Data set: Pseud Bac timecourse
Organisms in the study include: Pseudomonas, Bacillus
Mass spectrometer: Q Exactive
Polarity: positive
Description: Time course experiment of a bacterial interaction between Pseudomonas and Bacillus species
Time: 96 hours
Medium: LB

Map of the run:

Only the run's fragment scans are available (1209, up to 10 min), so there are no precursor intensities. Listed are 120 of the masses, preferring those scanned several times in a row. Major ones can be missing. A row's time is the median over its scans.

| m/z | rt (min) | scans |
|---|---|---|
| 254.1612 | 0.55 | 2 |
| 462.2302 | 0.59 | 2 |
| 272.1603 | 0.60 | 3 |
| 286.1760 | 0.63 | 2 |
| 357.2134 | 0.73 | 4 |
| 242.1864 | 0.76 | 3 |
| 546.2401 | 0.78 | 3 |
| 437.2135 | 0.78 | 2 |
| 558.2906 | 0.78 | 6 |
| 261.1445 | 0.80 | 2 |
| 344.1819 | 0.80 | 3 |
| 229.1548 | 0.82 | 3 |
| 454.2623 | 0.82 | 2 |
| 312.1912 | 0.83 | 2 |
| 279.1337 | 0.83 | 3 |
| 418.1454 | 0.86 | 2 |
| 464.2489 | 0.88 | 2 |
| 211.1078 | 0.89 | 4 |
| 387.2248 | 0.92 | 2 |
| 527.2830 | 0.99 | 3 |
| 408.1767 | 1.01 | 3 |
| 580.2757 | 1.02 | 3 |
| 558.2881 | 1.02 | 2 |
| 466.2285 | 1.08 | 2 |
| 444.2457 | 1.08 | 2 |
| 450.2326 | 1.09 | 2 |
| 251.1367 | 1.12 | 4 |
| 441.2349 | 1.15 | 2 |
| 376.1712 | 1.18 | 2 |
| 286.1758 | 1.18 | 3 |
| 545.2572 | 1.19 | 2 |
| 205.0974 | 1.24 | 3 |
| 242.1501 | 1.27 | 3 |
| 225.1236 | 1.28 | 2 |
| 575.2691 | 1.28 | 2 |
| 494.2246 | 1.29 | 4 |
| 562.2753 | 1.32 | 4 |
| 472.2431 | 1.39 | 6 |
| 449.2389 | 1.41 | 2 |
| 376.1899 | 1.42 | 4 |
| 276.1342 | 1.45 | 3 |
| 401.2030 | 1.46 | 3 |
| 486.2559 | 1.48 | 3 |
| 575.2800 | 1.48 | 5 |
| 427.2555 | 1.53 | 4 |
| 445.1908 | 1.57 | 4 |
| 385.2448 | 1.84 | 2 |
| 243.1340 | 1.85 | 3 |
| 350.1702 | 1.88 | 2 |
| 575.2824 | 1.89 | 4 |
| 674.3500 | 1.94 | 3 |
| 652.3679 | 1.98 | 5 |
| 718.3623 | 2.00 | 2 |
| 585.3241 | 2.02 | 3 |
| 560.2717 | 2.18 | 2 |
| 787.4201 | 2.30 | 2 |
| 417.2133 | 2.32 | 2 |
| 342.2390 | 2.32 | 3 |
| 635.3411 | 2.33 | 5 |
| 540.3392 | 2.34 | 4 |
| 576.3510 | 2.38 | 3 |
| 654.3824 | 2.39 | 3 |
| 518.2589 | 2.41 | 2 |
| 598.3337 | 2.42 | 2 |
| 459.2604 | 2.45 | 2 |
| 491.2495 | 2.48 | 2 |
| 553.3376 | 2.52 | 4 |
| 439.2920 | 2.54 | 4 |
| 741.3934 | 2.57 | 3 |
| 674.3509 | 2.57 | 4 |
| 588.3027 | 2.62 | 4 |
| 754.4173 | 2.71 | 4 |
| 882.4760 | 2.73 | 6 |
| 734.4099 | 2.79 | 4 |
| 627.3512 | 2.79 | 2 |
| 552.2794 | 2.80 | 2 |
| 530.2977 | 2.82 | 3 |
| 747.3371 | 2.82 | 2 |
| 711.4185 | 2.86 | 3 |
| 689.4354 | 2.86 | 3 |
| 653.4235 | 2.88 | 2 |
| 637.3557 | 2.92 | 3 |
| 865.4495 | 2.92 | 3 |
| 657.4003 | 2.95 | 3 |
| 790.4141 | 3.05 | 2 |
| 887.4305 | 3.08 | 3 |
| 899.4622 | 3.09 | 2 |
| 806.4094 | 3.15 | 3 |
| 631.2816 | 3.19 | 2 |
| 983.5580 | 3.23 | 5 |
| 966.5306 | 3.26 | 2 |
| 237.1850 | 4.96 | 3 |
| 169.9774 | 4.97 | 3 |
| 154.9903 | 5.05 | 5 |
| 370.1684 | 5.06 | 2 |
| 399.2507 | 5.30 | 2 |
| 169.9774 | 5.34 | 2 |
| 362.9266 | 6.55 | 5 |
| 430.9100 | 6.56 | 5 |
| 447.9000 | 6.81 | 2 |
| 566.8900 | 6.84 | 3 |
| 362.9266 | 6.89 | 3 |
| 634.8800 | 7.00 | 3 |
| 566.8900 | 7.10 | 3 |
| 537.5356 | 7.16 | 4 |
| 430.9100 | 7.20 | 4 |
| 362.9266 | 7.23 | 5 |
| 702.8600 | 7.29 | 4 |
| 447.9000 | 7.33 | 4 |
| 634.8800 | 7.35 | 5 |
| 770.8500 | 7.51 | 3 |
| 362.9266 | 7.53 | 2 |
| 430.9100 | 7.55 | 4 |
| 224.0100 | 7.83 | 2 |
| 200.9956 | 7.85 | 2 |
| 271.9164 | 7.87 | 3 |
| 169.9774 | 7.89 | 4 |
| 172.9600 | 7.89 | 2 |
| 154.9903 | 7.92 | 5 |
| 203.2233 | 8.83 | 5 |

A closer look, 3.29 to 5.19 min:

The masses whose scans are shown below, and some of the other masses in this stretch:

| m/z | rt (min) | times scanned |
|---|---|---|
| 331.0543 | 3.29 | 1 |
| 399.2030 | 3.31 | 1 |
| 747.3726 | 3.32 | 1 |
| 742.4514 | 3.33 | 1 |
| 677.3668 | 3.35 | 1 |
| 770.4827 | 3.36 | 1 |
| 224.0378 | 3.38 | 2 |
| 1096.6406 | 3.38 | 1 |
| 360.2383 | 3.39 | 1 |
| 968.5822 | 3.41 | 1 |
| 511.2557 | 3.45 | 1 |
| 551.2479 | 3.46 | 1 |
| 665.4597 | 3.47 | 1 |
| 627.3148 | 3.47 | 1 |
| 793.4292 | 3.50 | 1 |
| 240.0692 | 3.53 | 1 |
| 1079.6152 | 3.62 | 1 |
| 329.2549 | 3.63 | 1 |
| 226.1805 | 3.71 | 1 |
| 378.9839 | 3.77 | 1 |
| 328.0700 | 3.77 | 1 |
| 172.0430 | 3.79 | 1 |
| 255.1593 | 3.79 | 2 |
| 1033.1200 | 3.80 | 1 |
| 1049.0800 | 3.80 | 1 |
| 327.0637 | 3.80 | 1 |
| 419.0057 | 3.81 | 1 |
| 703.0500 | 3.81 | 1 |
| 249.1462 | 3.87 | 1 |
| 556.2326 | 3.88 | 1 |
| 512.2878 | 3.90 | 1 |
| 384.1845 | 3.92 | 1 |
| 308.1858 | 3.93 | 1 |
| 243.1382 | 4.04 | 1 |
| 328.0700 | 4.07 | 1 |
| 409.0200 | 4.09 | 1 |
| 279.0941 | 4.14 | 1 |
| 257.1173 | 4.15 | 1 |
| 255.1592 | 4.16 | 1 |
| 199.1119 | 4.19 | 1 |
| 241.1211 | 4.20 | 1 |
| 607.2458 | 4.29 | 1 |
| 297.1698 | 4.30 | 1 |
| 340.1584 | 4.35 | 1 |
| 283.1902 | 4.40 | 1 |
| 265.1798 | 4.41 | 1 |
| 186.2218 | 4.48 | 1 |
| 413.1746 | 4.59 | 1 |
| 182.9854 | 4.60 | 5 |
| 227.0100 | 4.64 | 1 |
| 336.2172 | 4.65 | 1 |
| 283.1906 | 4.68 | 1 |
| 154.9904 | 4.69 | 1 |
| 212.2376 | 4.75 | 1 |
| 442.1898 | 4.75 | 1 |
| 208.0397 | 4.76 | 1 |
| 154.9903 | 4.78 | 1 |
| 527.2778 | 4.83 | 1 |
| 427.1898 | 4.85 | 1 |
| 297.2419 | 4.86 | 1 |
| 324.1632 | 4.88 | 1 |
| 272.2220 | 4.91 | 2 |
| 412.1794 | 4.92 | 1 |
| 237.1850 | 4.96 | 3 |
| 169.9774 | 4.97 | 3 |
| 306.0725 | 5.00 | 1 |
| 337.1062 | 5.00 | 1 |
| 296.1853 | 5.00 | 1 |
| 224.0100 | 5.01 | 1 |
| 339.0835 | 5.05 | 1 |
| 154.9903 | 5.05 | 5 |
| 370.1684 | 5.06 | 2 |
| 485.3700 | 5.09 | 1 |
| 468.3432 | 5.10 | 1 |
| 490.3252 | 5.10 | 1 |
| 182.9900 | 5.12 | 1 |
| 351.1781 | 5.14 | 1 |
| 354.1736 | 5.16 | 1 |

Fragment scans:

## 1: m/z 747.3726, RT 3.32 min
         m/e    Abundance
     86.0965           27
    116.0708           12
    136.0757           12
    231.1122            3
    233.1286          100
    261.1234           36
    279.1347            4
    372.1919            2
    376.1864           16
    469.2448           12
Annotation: Likely formula C39H50N6O9 ([M+H]+, ion C39H51N6O9+).
Chance of each structure for C39H50N6O9 [M+H]+: CC(C)CC(NC(=O)C(Cc1ccccc1)NC(=O)C1CCC(=O)N1)C(=O)N1CCCC1C(=O)NC(Cc1ccc(O)cc1)C(=O)N1CCCC1C(=O)O (in silico) 0.18 | something else 0.82
Peak assignments: 86.0965 = C5H12N+ | 116.0708 = C5H10NO2+ | 136.0757 = C8H10NO+ | 233.1286 = C13H17N2O2+ | 261.1234 = C14H17N2O3+ | 376.1864 = C19H26N3O5+

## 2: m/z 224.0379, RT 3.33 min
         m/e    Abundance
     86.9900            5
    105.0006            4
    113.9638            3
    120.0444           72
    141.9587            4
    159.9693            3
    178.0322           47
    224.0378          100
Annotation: Best structure, with high confidence: Dihydroaeruginoic acid, O=C(O)C1CSC(c2ccccc2O)=N1 (C10H9NO3S, [M+H]+). Class: Carboxylic acids and derivatives.
Chance of each structure for C10H9NO3S [M+H]+: Dihydroaeruginoic acid, O=C(O)C1CSC(c2ccccc2O)=N1 0.93 | something else 0.07
Peak assignments: 86.9900 = C3H3OS+ | 105.0006 = C3H5O2S+ | 113.9638 = C3NO2S+ | 120.0444 = C7H6NO+ | 141.9587 = C4NO3S+ (C6H10 lost) | 178.0322 = C9H8NOS+ (CH2O2 lost) | 224.0378 = precursor

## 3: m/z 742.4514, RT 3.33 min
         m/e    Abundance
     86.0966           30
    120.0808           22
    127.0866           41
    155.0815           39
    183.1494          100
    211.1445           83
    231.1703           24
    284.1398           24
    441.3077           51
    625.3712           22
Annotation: Likely formula C38H59N7O8 ([M+H]+, ion C38H60N7O8+).
Chance of each structure for C38H59N7O8 [M+H]+: CCC(C)C(NC(=O)C(NC(=O)C1CCCN1C(=O)C(Cc1ccccc1)NC(=O)C1CCCN1C(=O)CN)C(C)CC)C(=O)NC(C(=O)O)C(C)C 0.48 | CCC(C)C(NC(=O)C1CCCN1C(=O)C(Cc1ccccc1)NC(=O)C1CCCN1C(=O)CN)C(=O)NC(CC(C)C)C(=O)NC(C(=O)O)C(C)C 0.12 | something else 0.40
Peak assignments: 86.0966 = C5H12N+ | 120.0808 = C8H10N+ | 127.0866 = C6H11N2O+ | 155.0815 = C7H11N2O2+ | 183.1494 = C10H19N2O+ | 211.1445 = C11H19N2O2+ | 231.1703 = C11H23N2O3+ | 284.1398 = C16H18N3O2+ | 441.3077 = C22H41N4O5+

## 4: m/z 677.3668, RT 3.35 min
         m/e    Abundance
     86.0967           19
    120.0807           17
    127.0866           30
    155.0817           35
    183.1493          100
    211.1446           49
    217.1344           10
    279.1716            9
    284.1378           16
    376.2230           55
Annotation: Likely formula C36H48N6O7 ([M+H]+, ion C36H49N6O7+).
Peak assignments: 86.0967 = C5H12N+ | 120.0807 = C8H10N+ | 127.0866 = C6H11N2O+ | 155.0817 = C7H11N2O2+ | 183.1493 = C10H19N2O+ | 211.1446 = C11H19N2O2+ | 217.1344 = C13H17N2O+ | 279.1716 = C15H23N2O3+ | 376.2230 = C20H30N3O4+

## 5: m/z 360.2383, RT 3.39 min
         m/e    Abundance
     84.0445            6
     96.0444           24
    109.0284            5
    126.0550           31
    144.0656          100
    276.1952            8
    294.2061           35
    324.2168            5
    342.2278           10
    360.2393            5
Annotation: Ion formula C18H34NO6+; adduct and structure open.
Peak assignments: 84.0445 = C4H6NO+ | 96.0444 = C5H6NO+ | 109.0284 = C6H5O2+ | 126.0550 = C6H8NO2+ | 144.0656 = C6H10NO3+ | 276.1952 = C17H26NO2+ | 294.2061 = C17H28NO3+ | 324.2168 = C18H30NO4+ (2 H2O lost) | 342.2278 = C18H32NO5+ (H2O lost) | 360.2393 = precursor

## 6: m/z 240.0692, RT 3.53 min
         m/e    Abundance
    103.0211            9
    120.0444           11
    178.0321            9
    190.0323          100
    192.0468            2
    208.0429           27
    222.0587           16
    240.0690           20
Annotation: Likely formula C11H13NO3S ([M+H]+, ion C11H14NO3S+).
Chance of each structure for C11H13NO3S [M+H]+: COC(O)C1CSC(c2ccccc2O)=N1 (in silico) 0.09 | COCC1(O)CSC(c2ccccc2O)=N1 (in silico) 0.04 | COC1(CO)CSC(c2ccccc2O)=N1 (in silico) 0.03 | COC1SC(c2ccccc2O)=NC1CO (in silico) 0.03 | something else 0.81
Peak assignments: 103.0211 = C4H7OS+ | 120.0444 = C7H6NO+ | 178.0321 = C9H8NOS+ (C2H6O2 lost) | 190.0323 = C10H8NOS+ | 208.0429 = C10H10NO2S+ (CH4O lost) | 222.0587 = C11H12NO2S+ (H2O lost) | 240.0690 = precursor

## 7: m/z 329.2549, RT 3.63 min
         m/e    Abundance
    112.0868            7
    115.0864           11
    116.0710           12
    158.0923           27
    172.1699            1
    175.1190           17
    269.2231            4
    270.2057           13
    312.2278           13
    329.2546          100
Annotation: Level 2: C10:0 N-Acyl Arginine | C16H32N4O3 | [M+H]+ | CCCCCCCCCC(=O)NC(CCCN=C(N)N)C(=O)O.
Peak assignments: 112.0868 = C5H10N3+ | 115.0864 = C5H11N2O+ | 116.0710 = C5H10NO2+ | 158.0923 = C6H12N3O2+ (*C(CCCN=C(N)N)C(=O)O) | 172.1699 = C10H22NO+ (*NC(=O)CCCCCCCCC) | 175.1190 = C6H15N4O2+ (*NC(CCCN=C(N)N)C(=O)O) | 269.2231 = C15H29N2O2+ (CH4N2O lost) | 270.2057 = C15H28NO3+ (*CCCC(NC(=O)CCCCCCCCC)C(=O)O) | 312.2278 = C16H30N3O3+ (NH3 lost) | 329.2546 = precursor

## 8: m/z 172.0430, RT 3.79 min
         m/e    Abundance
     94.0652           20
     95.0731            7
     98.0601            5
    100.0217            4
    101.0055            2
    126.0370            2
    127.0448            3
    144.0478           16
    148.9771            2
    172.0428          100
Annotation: Ion formula C7H10NO2S+; adduct and structure open.
Peak assignments: 94.0652 = C6H8N+ (CH2O2S lost) | 98.0601 = C5H8NO+ (C2H2OS lost) | 100.0217 = C4H6NS+ (C3H4O2 lost) | 101.0055 = C4H5OS+ (C3H5NO lost) | 126.0370 = C6H8NS+ (CH2O2 lost) | 144.0478 = C6H10NOS+ (CO lost) | 172.0428 = precursor

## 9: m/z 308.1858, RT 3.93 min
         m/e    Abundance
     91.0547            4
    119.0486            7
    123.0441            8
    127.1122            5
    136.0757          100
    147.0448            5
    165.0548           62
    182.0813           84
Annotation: Putatively Tyr-C8:0 (C17H25NO4, [M+H]+): CCCCCCCC(=O)NC(Cc1ccc(O)cc1)C(=O)O.
Peak assignments: 91.0547 = C7H7+ benzyl/tropylium | 119.0486 = C8H7O+ | 123.0441 = C7H7O2+ | 127.1122 = C8H15O+ (*C(=O)CCCCCCC) | 136.0757 = C8H10NO+ tyrosine immonium | 147.0448 = C9H7O2+ | 165.0548 = C9H9O3+ (*C(Cc1ccc(O)cc1)C(=O)O) | 182.0813 = C9H12NO3+ (*NC(Cc1ccc(O)cc1)C(=O)O)

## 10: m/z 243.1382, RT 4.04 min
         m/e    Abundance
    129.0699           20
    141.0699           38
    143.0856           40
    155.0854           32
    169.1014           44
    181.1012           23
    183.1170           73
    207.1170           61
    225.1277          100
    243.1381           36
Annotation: Ion formula C16H19O2+; adduct and structure open.
Peak assignments: 129.0699 = C10H9+ | 141.0699 = C11H9+ | 143.0856 = C11H11+ | 155.0854 = C12H11+ (C4H8O2 lost) | 169.1014 = C13H13+ (C3H6O2 lost) | 181.1012 = C14H13+ (C2H6O2 lost) | 183.1170 = C14H15+ (C2H4O2 lost) | 207.1170 = C16H15+ (2 H2O lost) | 225.1277 = C16H17O+ (H2O lost) | 243.1381 = precursor

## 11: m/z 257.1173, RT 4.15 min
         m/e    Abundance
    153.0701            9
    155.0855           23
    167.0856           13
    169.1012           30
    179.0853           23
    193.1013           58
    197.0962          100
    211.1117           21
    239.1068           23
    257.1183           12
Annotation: Ion formula C16H17O3+; adduct and structure open.
Peak assignments: 153.0701 = C12H9+ | 155.0855 = C12H11+ | 167.0856 = C13H11+ (C3H6O3 lost) | 169.1012 = C13H13+ (C3H4O3 lost) | 179.0853 = C14H11+ (C2H6O3 lost) | 193.1013 = C15H13+ (CH2O2 + H2O lost) | 197.0962 = C14H13O+ (C2H4O2 lost) | 211.1117 = C15H15O+ (CH2O2 lost) | 239.1068 = C16H15O2+ (H2O lost) | 257.1183 = precursor

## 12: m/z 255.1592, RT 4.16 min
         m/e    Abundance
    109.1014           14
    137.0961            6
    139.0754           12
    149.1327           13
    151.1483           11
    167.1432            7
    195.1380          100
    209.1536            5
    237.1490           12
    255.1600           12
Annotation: Ion formula C14H23O4+; adduct and structure open.
Peak assignments: 109.1014 = C8H13+ | 137.0961 = C9H13O+ | 139.0754 = C8H11O2+ | 149.1327 = C11H17+ | 151.1483 = C11H19+ | 167.1432 = C11H19O+ (C3H4O3 lost) | 195.1380 = C12H19O2+ (C2H4O2 lost) | 209.1536 = C13H21O2+ (CH2O2 lost) | 237.1490 = C14H21O3+ (H2O lost) | 255.1600 = precursor

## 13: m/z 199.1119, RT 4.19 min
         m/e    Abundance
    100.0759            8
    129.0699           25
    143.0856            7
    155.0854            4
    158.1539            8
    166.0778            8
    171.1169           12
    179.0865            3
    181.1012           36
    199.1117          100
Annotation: Ion formula C14H15O+; adduct and structure open.
Peak assignments: 129.0699 = C10H9+ (C4H6O lost) | 143.0856 = C11H11+ (C3H4O lost) | 155.0854 = C12H11+ (C2H4O lost) | 166.0778 = C13H10+• | 171.1169 = C13H15+ (CO lost) | 181.1012 = C14H13+ (H2O lost) | 199.1117 = precursor

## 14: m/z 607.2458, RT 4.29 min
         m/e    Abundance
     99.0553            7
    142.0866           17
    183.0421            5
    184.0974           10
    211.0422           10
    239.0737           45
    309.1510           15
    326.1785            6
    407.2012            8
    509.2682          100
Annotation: Neutral losses: H3PO4 to 509.2682. Small ions: 142.0866 C7H12NO2+, 99.0553 C4H7N2O+.

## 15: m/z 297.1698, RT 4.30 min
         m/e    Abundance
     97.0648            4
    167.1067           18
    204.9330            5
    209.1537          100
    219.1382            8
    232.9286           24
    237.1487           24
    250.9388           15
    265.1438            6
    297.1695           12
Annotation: Likely formula C16H24O5 ([M+H]+, ion C16H25O5+).
Peak assignments: 97.0648 = C6H9O+ | 167.1067 = C10H15O2+ | 209.1537 = C13H21O2+ (C3H4O3 lost) | 219.1382 = C14H19O2+ (C2H6O3 lost) | 237.1487 = C14H21O3+ (C2H4O2 lost) | 265.1438 = C15H21O4+ (CH4O lost) | 297.1695 = precursor

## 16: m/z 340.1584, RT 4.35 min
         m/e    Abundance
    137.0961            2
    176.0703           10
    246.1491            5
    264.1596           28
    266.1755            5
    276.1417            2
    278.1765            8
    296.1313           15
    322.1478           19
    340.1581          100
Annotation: Tentative composition C17H26NO4S+.
Peak assignments: 137.0961 = C9H13O+ | 176.0703 = C10H10NO2+ | 246.1491 = C15H20NO2+ (C2H6O2S lost) | 264.1596 = C15H22NO3+ (C2H4OS lost) | 266.1755 = C15H24NO3+ (C2H2OS lost) | 276.1417 = C16H22NOS+ (CH2O2 + H2O lost) | 296.1313 = C15H22NO3S+ (C2H4O lost) | 322.1478 = C17H24NO3S+ (H2O lost) | 340.1581 = precursor

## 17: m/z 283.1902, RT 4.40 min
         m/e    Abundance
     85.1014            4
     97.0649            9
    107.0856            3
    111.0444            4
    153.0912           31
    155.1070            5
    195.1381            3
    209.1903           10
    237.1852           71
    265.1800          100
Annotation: Likely formula C16H26O4 ([M+H]+, ion C16H27O4+).
Peak assignments: 85.1014 = C6H13+ | 97.0649 = C6H9O+ | 111.0444 = C6H7O2+ | 153.0912 = C9H13O2+ | 155.1070 = C9H15O2+ | 209.1903 = C14H25O+ (C2H2O3 lost) | 237.1852 = C15H25O2+ (CH2O2 lost) | 265.1800 = C16H25O3+ (H2O lost)

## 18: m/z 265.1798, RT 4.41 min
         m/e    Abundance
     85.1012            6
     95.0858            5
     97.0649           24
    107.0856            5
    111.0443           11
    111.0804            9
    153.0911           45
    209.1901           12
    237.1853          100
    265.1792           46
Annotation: Elutes with scan 17, and together they fit one molecule, C16H26O4, as [M+H]+ there and [M+H-H2O]+ here. The ion is then C16H25O3+.
Peak assignments: 85.1012 = C6H13+ | 95.0858 = C7H11+ | 97.0649 = C6H9O+ | 107.0856 = C8H11+ | 111.0443 = C6H7O2+ | 111.0804 = C7H11O+ | 153.0911 = C9H13O2+ | 209.1901 = C14H25O+ (C2O2 lost) | 237.1853 = C15H25O2+ (CO lost) | 265.1792 = precursor

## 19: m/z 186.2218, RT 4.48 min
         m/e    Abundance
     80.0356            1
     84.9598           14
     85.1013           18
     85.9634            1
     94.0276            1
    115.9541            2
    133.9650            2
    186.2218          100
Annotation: Ion formula C12H28N+; adduct and structure open.
Peak assignments: 85.1013 = C6H13+ | 186.2218 = precursor

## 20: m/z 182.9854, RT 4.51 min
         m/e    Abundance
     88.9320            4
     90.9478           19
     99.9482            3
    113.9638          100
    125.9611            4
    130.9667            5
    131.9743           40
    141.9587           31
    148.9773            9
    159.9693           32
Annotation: Reads as inorganic or metal-containing ion.

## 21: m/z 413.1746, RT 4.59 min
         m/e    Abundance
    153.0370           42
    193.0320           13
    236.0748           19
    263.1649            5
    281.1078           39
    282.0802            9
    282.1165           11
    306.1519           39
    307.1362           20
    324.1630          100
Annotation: Formula candidates: C19H29N2O6S+, score 0.58. Top candidate: [M+H]+ of C19H28N2O6S. Assuming C19H29N2O6S+: fragments: 324.1630 C17H26NO3S+, 307.1362 C17H23O3S+, 306.1519 C17H24NO2S+, 282.1165 C14H20NO3S+, 282.0802 C13H16NO4S+, 263.1649 C16H23O3+, 236.0748 C12H14NO2S+, 193.0320 C10H9O2S+, 153.0370 C8H9OS+.

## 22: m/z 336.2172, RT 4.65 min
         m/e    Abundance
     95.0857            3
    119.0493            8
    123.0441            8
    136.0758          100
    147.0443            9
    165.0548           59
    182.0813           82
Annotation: Level 2: C10:0 N-Acyl Tyrosine | C19H29NO4 | [M+H]+ | CCCCCCCCCC(=O)NC(Cc1ccc(O)cc1)C(=O)O.
Peak assignments: 95.0857 = C7H11+ | 119.0493 = C8H7O+ | 123.0441 = C7H7O2+ | 136.0758 = C8H10NO+ tyrosine immonium | 147.0443 = C9H7O2+ | 165.0548 = C9H9O3+ (*C(Cc1ccc(O)cc1)C(=O)O) | 182.0813 = C9H12NO3+ (*NC(Cc1ccc(O)cc1)C(=O)O)

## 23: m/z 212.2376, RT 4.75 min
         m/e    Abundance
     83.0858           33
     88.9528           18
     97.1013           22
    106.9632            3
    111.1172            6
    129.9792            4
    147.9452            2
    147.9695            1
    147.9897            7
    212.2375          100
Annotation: Ion formula C14H30N+; adduct and structure open.
Peak assignments: 83.0858 = C6H11+ | 97.1013 = C7H13+ | 111.1172 = C8H15+ | 212.2375 = precursor

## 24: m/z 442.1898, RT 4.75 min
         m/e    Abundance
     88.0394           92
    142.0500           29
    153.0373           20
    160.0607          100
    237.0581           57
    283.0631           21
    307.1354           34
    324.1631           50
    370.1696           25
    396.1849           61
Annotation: Likely formula C21H31NO7S ([M+H]+, ion C21H32NO7S+). Class: Carboxylic acids and derivatives.
Peak assignments: 88.0394 = C3H6NO2+ | 142.0500 = C6H8NO3+ | 153.0373 = C8H9OS+ | 160.0607 = C6H10NO4+ | 237.0581 = C12H13O3S+ | 283.0631 = C13H15O5S+ | 307.1354 = C17H23O3S+ | 324.1631 = C17H26NO3S+ | 370.1696 = C18H28NO5S+ (C3H4O2 lost) | 396.1849 = C20H30NO5S+ (CH2O2 lost)

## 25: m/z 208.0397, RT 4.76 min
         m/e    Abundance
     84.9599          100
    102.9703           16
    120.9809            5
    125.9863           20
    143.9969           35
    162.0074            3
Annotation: Likely calcium adduct ion: CaC7H10N3O2+.

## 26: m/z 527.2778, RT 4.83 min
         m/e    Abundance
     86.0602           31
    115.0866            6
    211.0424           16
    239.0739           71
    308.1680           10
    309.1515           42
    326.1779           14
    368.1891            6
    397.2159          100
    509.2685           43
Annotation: Tentative composition C26H43N2O7S+.
Peak assignments: 86.0602 = C4H8NO+ | 115.0866 = C5H11N2O+ | 211.0424 = C10H11O3S+ | 239.0739 = C12H15O3S+ | 308.1680 = C17H26NO2S+ | 309.1515 = C17H25O3S+ | 326.1779 = C17H28NO3S+ | 368.1891 = C19H30NO4S+ | 397.2159 = C20H33N2O4S+ | 509.2685 = C26H41N2O6S+ (H2O lost)

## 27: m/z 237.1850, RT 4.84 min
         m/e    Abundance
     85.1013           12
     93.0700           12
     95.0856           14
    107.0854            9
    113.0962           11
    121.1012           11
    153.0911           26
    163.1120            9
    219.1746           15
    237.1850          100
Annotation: Ion formula C15H25O2+; adduct and structure open.
Peak assignments: 85.1013 = C6H13+ | 93.0700 = C7H9+ | 95.0856 = C7H11+ | 107.0854 = C8H11+ | 113.0962 = C7H13O+ | 121.1012 = C9H13+ | 153.0911 = C9H13O2+ (C6H12 lost) | 163.1120 = C11H15O+ (C4H10O lost) | 219.1746 = C15H23O+ (H2O lost) | 237.1850 = precursor

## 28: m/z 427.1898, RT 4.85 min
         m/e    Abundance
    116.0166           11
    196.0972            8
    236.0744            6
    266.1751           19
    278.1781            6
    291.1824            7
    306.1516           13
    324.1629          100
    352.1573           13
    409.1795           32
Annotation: Likely formula C20H30N2O6S ([M+H]+, ion C20H31N2O6S+). Class: Carboxylic acids and derivatives.
Peak assignments: 116.0166 = C4H6NOS+ | 196.0972 = C10H14NO3+ | 236.0744 = C12H14NO2S+ | 266.1751 = C15H24NO3+ | 306.1516 = C17H24NO2S+ | 324.1629 = C17H26NO3S+ | 352.1573 = C18H26NO4S+ (C2H5NO2 lost) | 409.1795 = C20H29N2O5S+ (H2O lost)

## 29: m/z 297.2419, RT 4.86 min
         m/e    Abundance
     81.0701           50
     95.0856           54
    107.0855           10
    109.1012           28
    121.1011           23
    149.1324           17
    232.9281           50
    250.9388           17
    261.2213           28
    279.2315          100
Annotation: Ion formula C18H33O3+; adduct and structure open.
Peak assignments: 81.0701 = C6H9+ | 95.0856 = C7H11+ | 107.0855 = C8H11+ | 109.1012 = C8H13+ | 121.1011 = C9H13+ | 149.1324 = C11H17+ | 261.2213 = C18H29O+ (2 H2O lost) | 279.2315 = C18H31O2+ (H2O lost)

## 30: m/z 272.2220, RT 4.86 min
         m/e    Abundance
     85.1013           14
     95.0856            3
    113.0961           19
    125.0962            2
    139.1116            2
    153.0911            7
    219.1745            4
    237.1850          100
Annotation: Likely formula C15H26O3 ([M+NH4]+, ion C15H30NO3+).
Peak assignments: 85.1013 = C6H13+ | 113.0961 = C7H13O+ | 219.1745 = C15H23O+ (2 H2O + NH3 lost) | 237.1850 = C15H25O2+ (H2O + NH3 lost)

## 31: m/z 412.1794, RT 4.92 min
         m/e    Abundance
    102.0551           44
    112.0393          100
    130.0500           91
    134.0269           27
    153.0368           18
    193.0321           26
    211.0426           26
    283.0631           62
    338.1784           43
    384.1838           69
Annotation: Ion formula C20H30NO6S+; adduct and structure open.
Peak assignments: 102.0551 = C4H8NO2+ | 112.0393 = C5H6NO2+ | 130.0500 = C5H8NO3+ | 134.0269 = C4H8NO2S+ | 153.0368 = C8H9OS+ | 193.0321 = C10H9O2S+ | 211.0426 = C10H11O3S+ | 283.0631 = C13H15O5S+ | 338.1784 = C18H28NO3S+ (C2H2O3 lost) | 384.1838 = C19H30NO5S+ (CO lost)

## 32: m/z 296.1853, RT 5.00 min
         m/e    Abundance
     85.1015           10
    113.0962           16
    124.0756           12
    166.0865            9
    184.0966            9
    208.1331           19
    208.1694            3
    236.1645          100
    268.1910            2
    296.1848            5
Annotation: Ion formula C16H26NO4+; adduct and structure open.
Peak assignments: 85.1015 = C6H13+ | 113.0962 = C7H13O+ | 124.0756 = C7H10NO+ | 166.0865 = C9H12NO2+ | 184.0966 = C9H14NO3+ | 208.1331 = C12H18NO2+ (C4H8O2 lost) | 236.1645 = C14H22NO2+ (C2H4O2 lost) | 296.1848 = precursor

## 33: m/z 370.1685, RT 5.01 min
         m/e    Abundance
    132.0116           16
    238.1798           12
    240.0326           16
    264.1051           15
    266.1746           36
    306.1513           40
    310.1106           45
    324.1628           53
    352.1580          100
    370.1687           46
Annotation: Likely formula C18H27NO5S ([M+H]+, ion C18H28NO5S+).
Peak assignments: 132.0116 = C4H6NO2S+ | 238.1798 = C14H24NO2+ | 240.0326 = C10H10NO4S+ | 264.1051 = C14H18NO2S+ | 266.1746 = C15H24NO3+ | 306.1513 = C17H24NO2S+ (CH2O2 + H2O lost) | 310.1106 = C15H20NO4S+ (C3H8O lost) | 324.1628 = C17H26NO3S+ (CH2O2 lost) | 352.1580 = C18H26NO4S+ (H2O lost) | 370.1687 = precursor

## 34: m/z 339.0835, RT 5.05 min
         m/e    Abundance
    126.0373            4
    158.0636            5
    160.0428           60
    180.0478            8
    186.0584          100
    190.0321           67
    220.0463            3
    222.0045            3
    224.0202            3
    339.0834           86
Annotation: C15H18N2O3S2, [M+H]+: Pyochelin Methyl Ester or an isomer (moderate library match). COC(=O)C1CSC(C2CSC(c3ccccc3O)=N2)N1C.
Peak assignments: 126.0373 = C6H8NS+ | 158.0636 = C7H12NOS+ | 160.0428 = C6H10NO2S+ | 180.0478 = C9H10NOS+ | 186.0584 = C8H12NO2S+ | 190.0321 = C10H8NOS+ | 222.0045 = C10H8NOS2+ | 339.0834 = precursor

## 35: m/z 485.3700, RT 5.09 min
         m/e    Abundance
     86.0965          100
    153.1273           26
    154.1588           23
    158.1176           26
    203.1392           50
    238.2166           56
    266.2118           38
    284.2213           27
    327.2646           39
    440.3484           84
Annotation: Ion formula C25H49N4O5+; adduct and structure open.
Peak assignments: 86.0965 = C5H12N+ | 153.1273 = C10H17O+ | 154.1588 = C10H20N+ | 158.1176 = C8H16NO2+ | 203.1392 = C9H19N2O3+ | 238.2166 = C15H28NO+ | 266.2118 = C16H28NO2+ | 284.2213 = C16H30NO3+ | 327.2646 = C18H35N2O3+ | 440.3484 = C24H46N3O4+ (CH3NO lost)

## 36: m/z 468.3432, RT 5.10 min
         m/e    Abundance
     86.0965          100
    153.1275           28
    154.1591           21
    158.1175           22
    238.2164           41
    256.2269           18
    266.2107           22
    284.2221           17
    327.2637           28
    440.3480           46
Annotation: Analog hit: Xefoampeptide B | CCCCCCCC1CC(=O)NC(CC(C)C)C(=O)NC(CC(C)C)C(=O)NC(C(C)C)C(=O)O1 | [M+H]+ | delta -28.0313 | -C2H4. That gives C25H45N3O5 ([M+H]+). The scaffold is a hypothesis.
Peak assignments: 153.1275 = C10H17O+ | 154.1591 = C10H20N+ | 158.1175 = C8H16NO2+ | 238.2164 = C15H28NO+ | 256.2269 = C15H30NO2+ | 266.2107 = C16H28NO2+ | 284.2221 = C16H30NO3+ | 327.2637 = C18H35N2O3+ | 440.3480 = C24H46N3O4+ (CO lost)

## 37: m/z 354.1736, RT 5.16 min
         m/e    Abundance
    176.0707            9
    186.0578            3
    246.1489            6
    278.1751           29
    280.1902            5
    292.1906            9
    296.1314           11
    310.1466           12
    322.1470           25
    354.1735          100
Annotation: Likely formula C18H27NO4S ([M+H]+, ion C18H28NO4S+).
Peak assignments: 176.0707 = C10H10NO2+ | 186.0578 = C8H12NO2S+ | 246.1489 = C15H20NO2+ | 278.1751 = C16H24NO3+ (C2H4OS lost) | 280.1902 = C16H26NO3+ (C2H2OS lost) | 292.1906 = C17H26NO3+ (CH2OS lost) | 296.1314 = C15H22NO3S+ (C3H6O lost) | 310.1466 = C16H24NO3S+ (C2H4O lost) | 322.1470 = C17H24NO3S+ (CH4O lost) | 354.1735 = precursor

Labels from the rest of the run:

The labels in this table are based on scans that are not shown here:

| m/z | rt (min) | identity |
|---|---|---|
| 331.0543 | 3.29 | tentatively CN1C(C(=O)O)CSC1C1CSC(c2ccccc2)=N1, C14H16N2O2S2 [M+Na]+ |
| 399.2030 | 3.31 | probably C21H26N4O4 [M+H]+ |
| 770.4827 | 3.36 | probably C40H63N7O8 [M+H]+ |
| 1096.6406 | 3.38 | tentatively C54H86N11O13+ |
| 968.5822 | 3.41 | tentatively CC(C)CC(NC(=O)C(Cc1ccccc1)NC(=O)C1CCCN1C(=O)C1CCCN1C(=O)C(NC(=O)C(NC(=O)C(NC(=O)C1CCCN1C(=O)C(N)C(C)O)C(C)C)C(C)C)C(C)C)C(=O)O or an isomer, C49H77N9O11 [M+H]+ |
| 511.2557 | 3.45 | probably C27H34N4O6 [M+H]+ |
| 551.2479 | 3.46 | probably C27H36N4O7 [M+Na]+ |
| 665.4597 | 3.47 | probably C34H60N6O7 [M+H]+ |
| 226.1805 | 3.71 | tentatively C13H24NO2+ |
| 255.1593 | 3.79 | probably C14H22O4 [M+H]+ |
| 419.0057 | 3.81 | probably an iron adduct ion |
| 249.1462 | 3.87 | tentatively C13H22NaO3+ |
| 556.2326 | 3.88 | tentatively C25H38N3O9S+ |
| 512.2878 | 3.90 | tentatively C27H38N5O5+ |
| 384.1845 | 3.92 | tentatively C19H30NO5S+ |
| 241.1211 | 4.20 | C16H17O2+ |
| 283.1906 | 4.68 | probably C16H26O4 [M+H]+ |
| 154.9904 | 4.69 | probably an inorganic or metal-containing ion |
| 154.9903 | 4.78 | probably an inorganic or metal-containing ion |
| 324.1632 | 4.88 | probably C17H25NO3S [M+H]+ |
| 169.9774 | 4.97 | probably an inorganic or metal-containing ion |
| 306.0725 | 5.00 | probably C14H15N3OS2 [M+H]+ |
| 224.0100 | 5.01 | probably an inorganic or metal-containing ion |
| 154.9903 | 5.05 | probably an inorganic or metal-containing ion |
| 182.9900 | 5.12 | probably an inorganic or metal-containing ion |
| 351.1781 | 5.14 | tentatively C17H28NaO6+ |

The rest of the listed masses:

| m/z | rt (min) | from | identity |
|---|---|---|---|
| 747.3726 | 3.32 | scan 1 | probably C39H50N6O9 [M+H]+ |
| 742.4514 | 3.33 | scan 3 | probably C38H59N7O8 [M+H]+ |
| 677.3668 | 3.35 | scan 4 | probably C36H48N6O7 [M+H]+ |
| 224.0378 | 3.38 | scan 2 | Dihydroaeruginoic acid, C10H9NO3S [M+H]+ |
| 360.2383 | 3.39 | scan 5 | C18H34NO6+ |
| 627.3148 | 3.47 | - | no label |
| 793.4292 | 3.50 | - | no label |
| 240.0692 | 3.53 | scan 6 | probably C11H13NO3S [M+H]+ |
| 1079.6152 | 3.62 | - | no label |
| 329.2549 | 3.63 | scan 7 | putatively C10:0 N-Acyl Arginine, C16H32N4O3 [M+H]+ |
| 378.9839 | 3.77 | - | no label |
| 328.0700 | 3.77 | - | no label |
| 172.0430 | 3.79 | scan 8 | C7H10NO2S+ |
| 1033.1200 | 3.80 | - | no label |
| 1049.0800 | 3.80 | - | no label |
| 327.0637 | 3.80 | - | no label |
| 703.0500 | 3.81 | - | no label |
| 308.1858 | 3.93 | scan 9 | putatively Tyr-C8:0, C17H25NO4 [M+H]+ |
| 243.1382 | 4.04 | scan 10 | C16H19O2+ |
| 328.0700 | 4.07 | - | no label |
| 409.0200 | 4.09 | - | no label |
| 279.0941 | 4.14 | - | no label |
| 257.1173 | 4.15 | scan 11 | C16H17O3+ |
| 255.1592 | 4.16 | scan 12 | C14H23O4+ |
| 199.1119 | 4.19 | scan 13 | C14H15O+ |
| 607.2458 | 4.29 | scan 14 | no label |
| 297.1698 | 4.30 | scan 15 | probably C16H24O5 [M+H]+ |
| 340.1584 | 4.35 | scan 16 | tentatively C17H26NO4S+ |
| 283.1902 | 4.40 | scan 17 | probably C16H26O4 [M+H]+ |
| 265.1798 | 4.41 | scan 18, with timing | probably [M+H-H2O]+ of the molecule that gives 283.1902 (C16H26O4) |
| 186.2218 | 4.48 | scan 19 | C12H28N+ |
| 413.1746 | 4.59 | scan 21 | no label |
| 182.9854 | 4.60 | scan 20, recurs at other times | probably an inorganic or metal-containing ion (perhaps background, or a peak's tail) |
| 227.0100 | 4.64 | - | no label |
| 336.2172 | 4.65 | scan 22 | putatively C10:0 N-Acyl Tyrosine, C19H29NO4 [M+H]+ |
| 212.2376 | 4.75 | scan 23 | C14H30N+ |
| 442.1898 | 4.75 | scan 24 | probably C21H31NO7S [M+H]+ |
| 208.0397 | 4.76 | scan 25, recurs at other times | probably a calcium adduct ion (perhaps background, or a peak's tail) |
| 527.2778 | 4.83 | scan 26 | tentatively C26H43N2O7S+ |
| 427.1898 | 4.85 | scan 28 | probably C20H30N2O6S [M+H]+ |
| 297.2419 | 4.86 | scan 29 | C18H33O3+ |
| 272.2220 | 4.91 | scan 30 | probably C15H26O3 [M+NH4]+ |
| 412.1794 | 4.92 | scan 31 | C20H30NO6S+ |
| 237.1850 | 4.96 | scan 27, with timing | probably [M+H-H2O]+ of the molecule that gives 272.2220 (C15H26O3) |
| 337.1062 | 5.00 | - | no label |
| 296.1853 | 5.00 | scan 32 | C16H26NO4+ |
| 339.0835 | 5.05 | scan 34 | tentatively Pyochelin Methyl Ester or an isomer, C15H18N2O3S2 [M+H]+ |
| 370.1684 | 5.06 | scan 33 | probably C18H27NO5S [M+H]+ |
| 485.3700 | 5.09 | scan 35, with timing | probably [M+NH4]+ of the molecule that gives 468.3432 (C25H45N3O5) |
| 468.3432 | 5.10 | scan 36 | probably C25H45N3O5 [M+H]+ |
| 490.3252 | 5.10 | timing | probably [M+Na]+ of the molecule that gives 468.3432 (C25H45N3O5) |
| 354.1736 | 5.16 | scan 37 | probably C18H27NO4S [M+H]+ |

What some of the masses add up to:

- At 4.40 min, 2 masses probably come from one molecule, C16H26O4: 283.1902 [M+H]+ and 265.1798 [M+H-H2O]+.
- At 4.91 min, 2 masses probably come from one molecule, C15H26O3: 272.2220 [M+NH4]+ and 237.1850 [M+H-H2O]+.
- At 5.10 min, 3 masses probably come from one molecule, C25H45N3O5: 468.3432 [M+H]+, 490.3252 [M+Na]+ and 485.3700 [M+NH4]+.